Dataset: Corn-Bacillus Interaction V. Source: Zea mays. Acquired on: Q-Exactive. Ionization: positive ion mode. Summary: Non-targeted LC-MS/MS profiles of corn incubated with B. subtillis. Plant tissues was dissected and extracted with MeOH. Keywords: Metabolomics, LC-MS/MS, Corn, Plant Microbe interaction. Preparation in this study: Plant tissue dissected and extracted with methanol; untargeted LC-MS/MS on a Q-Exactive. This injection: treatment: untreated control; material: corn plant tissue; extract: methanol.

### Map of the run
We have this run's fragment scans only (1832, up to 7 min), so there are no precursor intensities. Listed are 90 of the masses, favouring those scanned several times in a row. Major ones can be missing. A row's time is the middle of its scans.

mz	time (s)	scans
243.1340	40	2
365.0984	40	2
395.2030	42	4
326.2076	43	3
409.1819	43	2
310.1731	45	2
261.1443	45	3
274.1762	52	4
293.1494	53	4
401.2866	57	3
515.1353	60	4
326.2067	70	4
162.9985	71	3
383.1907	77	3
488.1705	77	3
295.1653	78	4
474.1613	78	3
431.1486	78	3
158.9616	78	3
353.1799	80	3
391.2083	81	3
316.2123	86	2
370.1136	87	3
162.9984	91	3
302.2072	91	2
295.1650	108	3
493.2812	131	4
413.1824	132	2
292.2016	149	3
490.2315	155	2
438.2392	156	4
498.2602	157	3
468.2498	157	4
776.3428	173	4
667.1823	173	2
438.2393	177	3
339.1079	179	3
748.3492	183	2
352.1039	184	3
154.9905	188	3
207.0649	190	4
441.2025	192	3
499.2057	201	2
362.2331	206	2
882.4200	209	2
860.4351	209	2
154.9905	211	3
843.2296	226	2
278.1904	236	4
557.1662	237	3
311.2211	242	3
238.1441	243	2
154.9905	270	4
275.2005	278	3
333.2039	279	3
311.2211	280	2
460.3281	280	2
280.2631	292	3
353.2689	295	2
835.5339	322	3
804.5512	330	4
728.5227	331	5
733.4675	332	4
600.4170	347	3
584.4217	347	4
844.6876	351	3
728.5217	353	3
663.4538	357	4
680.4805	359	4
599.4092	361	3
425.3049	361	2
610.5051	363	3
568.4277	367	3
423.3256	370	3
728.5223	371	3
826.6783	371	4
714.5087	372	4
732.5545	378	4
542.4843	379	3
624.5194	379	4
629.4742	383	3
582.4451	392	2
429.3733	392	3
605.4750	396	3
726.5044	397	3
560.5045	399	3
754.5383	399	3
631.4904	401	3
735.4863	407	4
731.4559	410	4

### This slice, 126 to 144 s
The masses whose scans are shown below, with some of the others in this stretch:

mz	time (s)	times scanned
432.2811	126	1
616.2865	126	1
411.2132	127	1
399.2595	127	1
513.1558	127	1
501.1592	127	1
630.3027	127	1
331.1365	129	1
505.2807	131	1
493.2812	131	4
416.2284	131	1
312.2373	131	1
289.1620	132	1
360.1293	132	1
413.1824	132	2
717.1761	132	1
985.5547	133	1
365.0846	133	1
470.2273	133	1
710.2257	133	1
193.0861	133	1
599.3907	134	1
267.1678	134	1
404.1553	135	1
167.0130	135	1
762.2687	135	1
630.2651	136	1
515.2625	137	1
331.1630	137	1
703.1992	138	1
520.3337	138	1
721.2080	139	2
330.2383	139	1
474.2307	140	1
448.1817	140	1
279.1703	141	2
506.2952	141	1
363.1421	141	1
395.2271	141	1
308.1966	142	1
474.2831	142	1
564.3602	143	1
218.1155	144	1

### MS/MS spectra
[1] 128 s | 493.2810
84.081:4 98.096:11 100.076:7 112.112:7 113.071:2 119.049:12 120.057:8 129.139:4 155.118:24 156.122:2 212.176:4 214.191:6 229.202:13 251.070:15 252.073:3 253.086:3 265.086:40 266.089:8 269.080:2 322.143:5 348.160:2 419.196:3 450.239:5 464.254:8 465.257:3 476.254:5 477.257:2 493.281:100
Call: [M+H]+ of C28H36N4O4; a weak lead is O=C1C2c3cc(ccc3OC2c2ccc(O)cc2)C2CC(O)=NCCCN1CCCCNCCCN2 or something close to it. Class: 2-arylbenzofuran flavonoids.
Peak formulas, by exact mass: 493.281 = C28H37N4O4+ precursor; 476.254 = C28H34N3O4+; 464.254 = C27H34N3O4+; 450.239 = C26H32N3O4+; 419.196 = C25H27N2O4+; 348.160 = C22H22NO3+; 322.143 = C20H20NO3+; 269.080 = C16H13O4+; 265.086 = C17H13O3+; 253.086 = C16H13O3+; 251.070 = C16H11O3+; 229.202 = C11H25N4O+; 214.191 = C11H24N3O+; 212.176 = C11H22N3O+; 155.118 = C8H15N2O+; 129.139 = C7H17N2+; 120.057 = C8H8O+•; 119.049 = C8H7O+; 113.071 = C5H9N2O+; 112.112 = C7H14N+; 100.076 = C5H10NO+; 98.096 = C6H12N+; 84.081 = C5H10N+
Ranked candidates for C28H36N4O4 [M+H]+: O=C1C2c3cc(ccc3OC2c2ccc(O)cc2)C2CC(O)=NCCCN1CCCCNCCCN2 35%; O=C1CC2NCCCNCCCCN(CCCN1)C(=O)C=Cc1ccc(O)c(c1)Oc1ccc2cc1 12%; O=C1CC2NCCCNCCCCN(CCCN1)C(=O)C1c3c(cccc32)OC1c1ccc(O)cc1 11%; O=C1CC2NCCCCNCCCN(CCCN1)C(=O)C1c3cc2ccc3OC1c1ccc(O)cc1 6%; other 36%

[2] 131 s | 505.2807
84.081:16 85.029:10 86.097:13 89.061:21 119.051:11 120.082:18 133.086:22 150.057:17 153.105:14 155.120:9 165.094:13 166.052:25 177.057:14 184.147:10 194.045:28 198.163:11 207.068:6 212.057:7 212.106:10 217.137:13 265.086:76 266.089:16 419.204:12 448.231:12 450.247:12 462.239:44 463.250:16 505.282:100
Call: Tentative composition C29H37N4O4+. A better scan would help confirm this.
Peak formulas, by exact mass: 505.282 = C29H37N4O4+ precursor; 462.239 = C27H32N3O4+; 265.086 = C17H13O3+; 212.106 = C14H14NO+; 207.068 = C12H7N4+; 194.045 = C9H8NO4+; 177.057 = C13H7N+•; 166.052 = C11H6N2+•; 86.097 = C5H12N+; 85.029 = C4H5O2+; 84.081 = C5H10N+

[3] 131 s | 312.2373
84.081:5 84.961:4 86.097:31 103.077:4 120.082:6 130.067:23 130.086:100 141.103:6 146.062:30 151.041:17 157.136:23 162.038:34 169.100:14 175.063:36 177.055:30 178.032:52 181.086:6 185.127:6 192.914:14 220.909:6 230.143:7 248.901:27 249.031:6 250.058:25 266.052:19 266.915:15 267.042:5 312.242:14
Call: Fragments with one fitting formula: 86.097 C5H12N+, 84.081 C5H10N+. Often a marker: 86.097 (leucine or isoleucine immonium); isomers are possible.

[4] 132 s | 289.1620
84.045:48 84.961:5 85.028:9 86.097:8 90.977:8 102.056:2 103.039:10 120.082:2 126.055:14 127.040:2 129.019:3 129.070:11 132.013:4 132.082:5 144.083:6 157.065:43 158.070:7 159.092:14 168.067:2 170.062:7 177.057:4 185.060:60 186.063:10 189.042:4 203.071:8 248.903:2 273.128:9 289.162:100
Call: Fragments with one fitting formula: 129.070 C10H9+, 126.055 C6H8NO2+, 86.097 C5H12N+, 85.028 C4H5O2+, 84.045 C4H6NO+. Often a marker: 84.045 (glutamate or glutamine fragment); isomers are possible.

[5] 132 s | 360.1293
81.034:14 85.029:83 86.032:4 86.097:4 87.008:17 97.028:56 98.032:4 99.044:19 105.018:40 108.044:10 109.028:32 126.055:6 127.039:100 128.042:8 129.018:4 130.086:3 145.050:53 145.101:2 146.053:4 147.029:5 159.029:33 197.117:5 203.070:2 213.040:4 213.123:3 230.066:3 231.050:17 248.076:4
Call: [M+NH4]+ of C15H18O9; probably O=C(O)CC(=O)OCC1OC(Oc2ccccc2)C(O)C(O)C1O or a near isomer.
Peak formulas, by exact mass: 231.050 = C9H11O7+; 213.040 = C9H9O6+; 197.117 = C11H17O3+; 159.029 = C6H7O5+; 147.029 = C5H7O5+; 145.050 = C6H9O4+; 129.018 = C5H5O4+; 127.039 = C6H7O3+; 109.028 = C6H5O2+; 105.018 = C3H5O4+; 99.044 = C5H7O2+; 97.028 = C5H5O2+; 87.008 = C3H3O3+; 85.029 = C4H5O2+; 81.034 = C5H5O+

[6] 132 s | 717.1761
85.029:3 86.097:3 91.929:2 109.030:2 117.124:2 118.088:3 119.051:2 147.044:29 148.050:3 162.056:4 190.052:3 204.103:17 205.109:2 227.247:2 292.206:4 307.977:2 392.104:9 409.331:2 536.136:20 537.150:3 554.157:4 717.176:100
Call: Fragments with one fitting formula: 86.097 C5H12N+, 85.029 C4H5O2+.

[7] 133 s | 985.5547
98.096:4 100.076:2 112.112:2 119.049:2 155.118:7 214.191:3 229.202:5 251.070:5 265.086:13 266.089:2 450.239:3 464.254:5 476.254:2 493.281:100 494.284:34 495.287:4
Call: Appears at about the same time as scan 1, and the two masses fit one molecule, C28H36N4O4, as [M+H]+ there and [2M+H]+ here. So this ion is probably C56H73N8O8+.
Peak formulas, by exact mass: 251.070 = C16H11O3+; 229.202 = C11H25N4O+; 155.118 = C8H15N2O+

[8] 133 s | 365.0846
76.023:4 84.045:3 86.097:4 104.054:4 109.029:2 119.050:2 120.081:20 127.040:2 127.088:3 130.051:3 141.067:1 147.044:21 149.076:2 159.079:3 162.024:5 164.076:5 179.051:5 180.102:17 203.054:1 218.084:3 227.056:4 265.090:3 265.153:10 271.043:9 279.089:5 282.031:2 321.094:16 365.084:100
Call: Elutes with scan 5, and the two masses fit one molecule, C15H18O9, as [M+NH4]+ there and [M+Na]+ here. Going by this scan only: Precursor loses CO2 to 321.094. Fragments with one fitting formula: 120.081 C8H10N+, 109.029 C6H5O2+, 86.097 C5H12N+, 84.045 C4H6NO+. Often a marker: 120.081 (phenylalanine immonium), 86.097 (leucine or isoleucine immonium), 84.045 (glutamate or glutamine fragment); isomers are possible.

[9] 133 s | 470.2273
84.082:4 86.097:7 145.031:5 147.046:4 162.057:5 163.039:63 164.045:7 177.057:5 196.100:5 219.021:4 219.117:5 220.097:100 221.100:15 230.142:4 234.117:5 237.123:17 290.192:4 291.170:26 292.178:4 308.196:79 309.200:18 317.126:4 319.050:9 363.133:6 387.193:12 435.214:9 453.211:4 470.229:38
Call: Tentative: Di-caffeoyl-spermidine (C25H31N3O6, [M+H]+), O=C(C=Cc1ccc(O)c(O)c1)NCCCCNCCCNC(=O)C=Cc1ccc(O)c(O)c1, or a close isomer.
Peak formulas, by exact mass: 470.229 = C25H32N3O6+ precursor; 308.196 = C16H26N3O3+; 291.170 = C16H23N2O3+; 220.097 = C12H14NO3+; 163.039 = C9H7O3+

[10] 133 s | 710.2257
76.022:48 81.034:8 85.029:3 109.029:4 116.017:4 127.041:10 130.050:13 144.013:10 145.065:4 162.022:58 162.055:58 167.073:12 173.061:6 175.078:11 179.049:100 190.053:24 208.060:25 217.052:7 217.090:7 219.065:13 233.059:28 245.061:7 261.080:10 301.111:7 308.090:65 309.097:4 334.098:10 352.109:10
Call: Fragments with one fitting formula: 130.050 C5H8NO3+, 81.034 C5H5O+.

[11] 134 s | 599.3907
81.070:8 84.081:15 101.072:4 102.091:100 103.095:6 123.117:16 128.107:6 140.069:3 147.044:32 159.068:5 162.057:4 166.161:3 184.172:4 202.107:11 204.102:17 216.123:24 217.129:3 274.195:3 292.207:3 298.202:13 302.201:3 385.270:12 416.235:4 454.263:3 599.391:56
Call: Fragments with one fitting formula: 128.107 C7H14NO+, 123.117 C9H15+, 84.081 C5H10N+, 81.070 C6H9+.

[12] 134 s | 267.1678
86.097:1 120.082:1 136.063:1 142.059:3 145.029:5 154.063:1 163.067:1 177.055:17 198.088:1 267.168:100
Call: Composition C12H24N2NaO3+; not identified further. This ion alone may not settle the call.

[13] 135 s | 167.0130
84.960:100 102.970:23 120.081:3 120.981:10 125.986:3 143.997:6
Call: Reads as inorganic or metal-containing ion.

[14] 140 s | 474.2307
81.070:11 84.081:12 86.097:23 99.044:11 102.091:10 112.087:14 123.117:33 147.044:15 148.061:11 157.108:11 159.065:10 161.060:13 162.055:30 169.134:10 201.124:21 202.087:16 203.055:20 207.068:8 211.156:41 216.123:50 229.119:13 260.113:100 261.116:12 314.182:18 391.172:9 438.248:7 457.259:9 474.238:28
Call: Fragments with one fitting formula: 169.134 C9H17N2O+, 123.117 C9H15+, 86.097 C5H12N+, 84.081 C5H10N+, 81.070 C6H9+. Often a marker: 86.097 (leucine or isoleucine immonium); isomers are possible.

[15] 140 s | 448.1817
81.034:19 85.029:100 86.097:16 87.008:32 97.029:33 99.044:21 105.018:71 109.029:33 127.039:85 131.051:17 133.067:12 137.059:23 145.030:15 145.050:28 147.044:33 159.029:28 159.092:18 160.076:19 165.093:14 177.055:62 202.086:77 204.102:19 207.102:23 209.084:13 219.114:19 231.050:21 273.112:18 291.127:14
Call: Composition C19H30NO11+; not identified further.
Peak formulas, by exact mass: 273.112 = C16H17O4+; 231.050 = C9H11O7+; 209.084 = C14H11NO+•; 207.102 = C12H15O3+; 204.102 = C12H14NO2+; 202.086 = C12H12NO2+; 177.055 = C10H9O3+; 160.076 = C10H10NO+; 159.029 = C6H7O5+; 147.044 = C9H7O2+; 145.050 = C6H9O4+; 137.059 = C8H9O2+; 127.039 = C6H7O3+; 109.029 = C6H5O2+; 105.018 = C3H5O4+; 99.044 = C5H7O2+; 97.029 = C5H5O2+; 87.008 = C3H3O3+; 85.029 = C4H5O2+; 81.034 = C5H5O+

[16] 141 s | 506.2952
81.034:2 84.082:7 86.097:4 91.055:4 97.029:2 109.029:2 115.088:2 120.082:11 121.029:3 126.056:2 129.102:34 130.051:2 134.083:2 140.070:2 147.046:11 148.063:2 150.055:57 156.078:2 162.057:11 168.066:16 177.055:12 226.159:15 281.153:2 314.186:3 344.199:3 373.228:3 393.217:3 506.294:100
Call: Likely formula C23H41N5O6 ([M+Na]+, ion C23H41N5NaO6+). This ion alone may not settle the call.
Peak formulas, by exact mass: 506.294 = C23H41N5NaO6+ precursor; 226.159 = C16H20N+; 177.055 = C10H9O3+; 168.066 = C8H10NO3+; 156.078 = C9H11NNa+; 150.055 = C8H8NO2+; 148.063 = C6H6N5+; 129.102 = C6H13N2O+; 121.029 = C7H5O2+; 97.029 = C5H5O2+; 91.055 = C7H7+; 86.097 = C5H12N+; 84.082 = C5H10N+

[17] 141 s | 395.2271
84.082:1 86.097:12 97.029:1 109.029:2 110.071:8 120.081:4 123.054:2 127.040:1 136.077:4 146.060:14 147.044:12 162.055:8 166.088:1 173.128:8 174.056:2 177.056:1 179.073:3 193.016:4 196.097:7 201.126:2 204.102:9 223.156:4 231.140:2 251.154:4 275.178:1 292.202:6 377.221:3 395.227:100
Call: Likely formula C17H32N4O5 ([M+Na]+, ion C17H32N4NaO5+). This ion alone may not settle the call.
Peak formulas, by exact mass: 395.227 = C17H32N4NaO5+ precursor; 292.202 = C16H26N3O2+; 223.156 = C11H19N4O+; 204.102 = C12H14NO2+; 196.097 = C10H14NO3+; 179.073 = C13H9N+•; 173.128 = C8H17N2O2+; 162.055 = C9H8NO2+; 147.044 = C9H7O2+; 146.060 = C9H8NO+; 127.040 = C6H7O3+; 123.054 = C6H7N2O+; 120.081 = C8H10N+; 110.071 = C5H8N3+; 109.029 = C6H5O2+; 97.029 = C5H5O2+; 86.097 = C5H12N+; 84.082 = C5H10N+

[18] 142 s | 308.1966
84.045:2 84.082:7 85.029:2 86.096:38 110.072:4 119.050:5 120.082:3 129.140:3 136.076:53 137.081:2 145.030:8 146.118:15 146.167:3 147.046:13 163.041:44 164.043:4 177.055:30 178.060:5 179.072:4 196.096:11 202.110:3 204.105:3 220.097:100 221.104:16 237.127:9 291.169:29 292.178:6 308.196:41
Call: Composition C16H26N3O3+; not identified further.
Peak formulas, by exact mass: 308.196 = C16H26N3O3+ precursor; 291.169 = C16H23N2O3+; 221.104 = C12H15NO3+•; 220.097 = C12H14NO3+; 196.096 = C10H14NO3+; 177.055 = C10H9O3+; 146.118 = C7H16NO2+; 136.076 = C8H10NO+; 119.050 = C8H7O+; 110.072 = C5H8N3+; 86.096 = C5H12N+; 84.082 = C5H10N+

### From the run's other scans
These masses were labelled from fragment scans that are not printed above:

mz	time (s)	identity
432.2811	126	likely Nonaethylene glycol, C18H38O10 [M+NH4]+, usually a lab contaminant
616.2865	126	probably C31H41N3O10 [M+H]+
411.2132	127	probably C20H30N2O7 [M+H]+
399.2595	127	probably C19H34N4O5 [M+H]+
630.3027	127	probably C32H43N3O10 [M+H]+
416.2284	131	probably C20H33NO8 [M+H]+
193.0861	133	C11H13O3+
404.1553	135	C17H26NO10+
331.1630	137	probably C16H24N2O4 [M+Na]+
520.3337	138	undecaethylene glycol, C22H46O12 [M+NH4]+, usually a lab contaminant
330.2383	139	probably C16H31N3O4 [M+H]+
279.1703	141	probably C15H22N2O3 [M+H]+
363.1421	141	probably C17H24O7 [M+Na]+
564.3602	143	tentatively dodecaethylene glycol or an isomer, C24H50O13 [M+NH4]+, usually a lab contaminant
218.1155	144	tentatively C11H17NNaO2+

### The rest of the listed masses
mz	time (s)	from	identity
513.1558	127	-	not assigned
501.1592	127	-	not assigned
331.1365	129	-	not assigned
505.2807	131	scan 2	tentatively C29H37N4O4+
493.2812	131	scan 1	tentatively O=C1C2c3cc(ccc3OC2c2ccc(O)cc2)C2CC(O)=NCCCN1CCCCNCCCN2 or an isomer, C28H36N4O4 [M+H]+
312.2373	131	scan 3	not assigned
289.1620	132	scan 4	not assigned
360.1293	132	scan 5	likely O=C(O)CC(=O)OCC1OC(Oc2ccccc2)C(O)C(O)C1O or an isomer, C15H18O9 [M+NH4]+
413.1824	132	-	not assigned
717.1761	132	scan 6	not assigned
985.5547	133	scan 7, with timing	probably [2M+H]+ of the molecule that gives 493.2812 (C28H36N4O4)
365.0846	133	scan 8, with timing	probably [M+Na]+ of the molecule that gives 360.1293 (likely O=C(O)CC(=O)OCC1OC(Oc2ccccc2)C(O)C(O)C1O or an isomer)
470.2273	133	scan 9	tentatively Di-caffeoyl-spermidine or an isomer, C25H31N3O6 [M+H]+
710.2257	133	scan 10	not assigned
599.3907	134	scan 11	not assigned
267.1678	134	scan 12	probably C12H24N2NaO3+
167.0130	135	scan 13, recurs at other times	probably an inorganic or metal-containing ion (perhaps background, or a peak's tail)
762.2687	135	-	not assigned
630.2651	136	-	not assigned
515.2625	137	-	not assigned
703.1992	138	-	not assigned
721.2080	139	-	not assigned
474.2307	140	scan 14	not assigned
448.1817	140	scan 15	C19H30NO11+
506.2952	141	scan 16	probably C23H41N5O6 [M+Na]+
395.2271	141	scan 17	probably C17H32N4O5 [M+Na]+
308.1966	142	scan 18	C16H26N3O3+
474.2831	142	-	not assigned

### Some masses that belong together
- At 131 s, 2 masses probably come from one molecule, tentatively O=C1C2c3cc(ccc3OC2c2ccc(O)cc2)C2CC(O)=NCCCN1CCCCNCCCN2 or an isomer (C28H36N4O4): 493.2812 [M+H]+ and 985.5547 [2M+H]+.
- At 132 s, 2 masses probably come from one molecule, likely O=C(O)CC(=O)OCC1OC(Oc2ccccc2)C(O)C(O)C1O or an isomer (C15H18O9): 360.1293 [M+NH4]+ and 365.0846 [M+Na]+.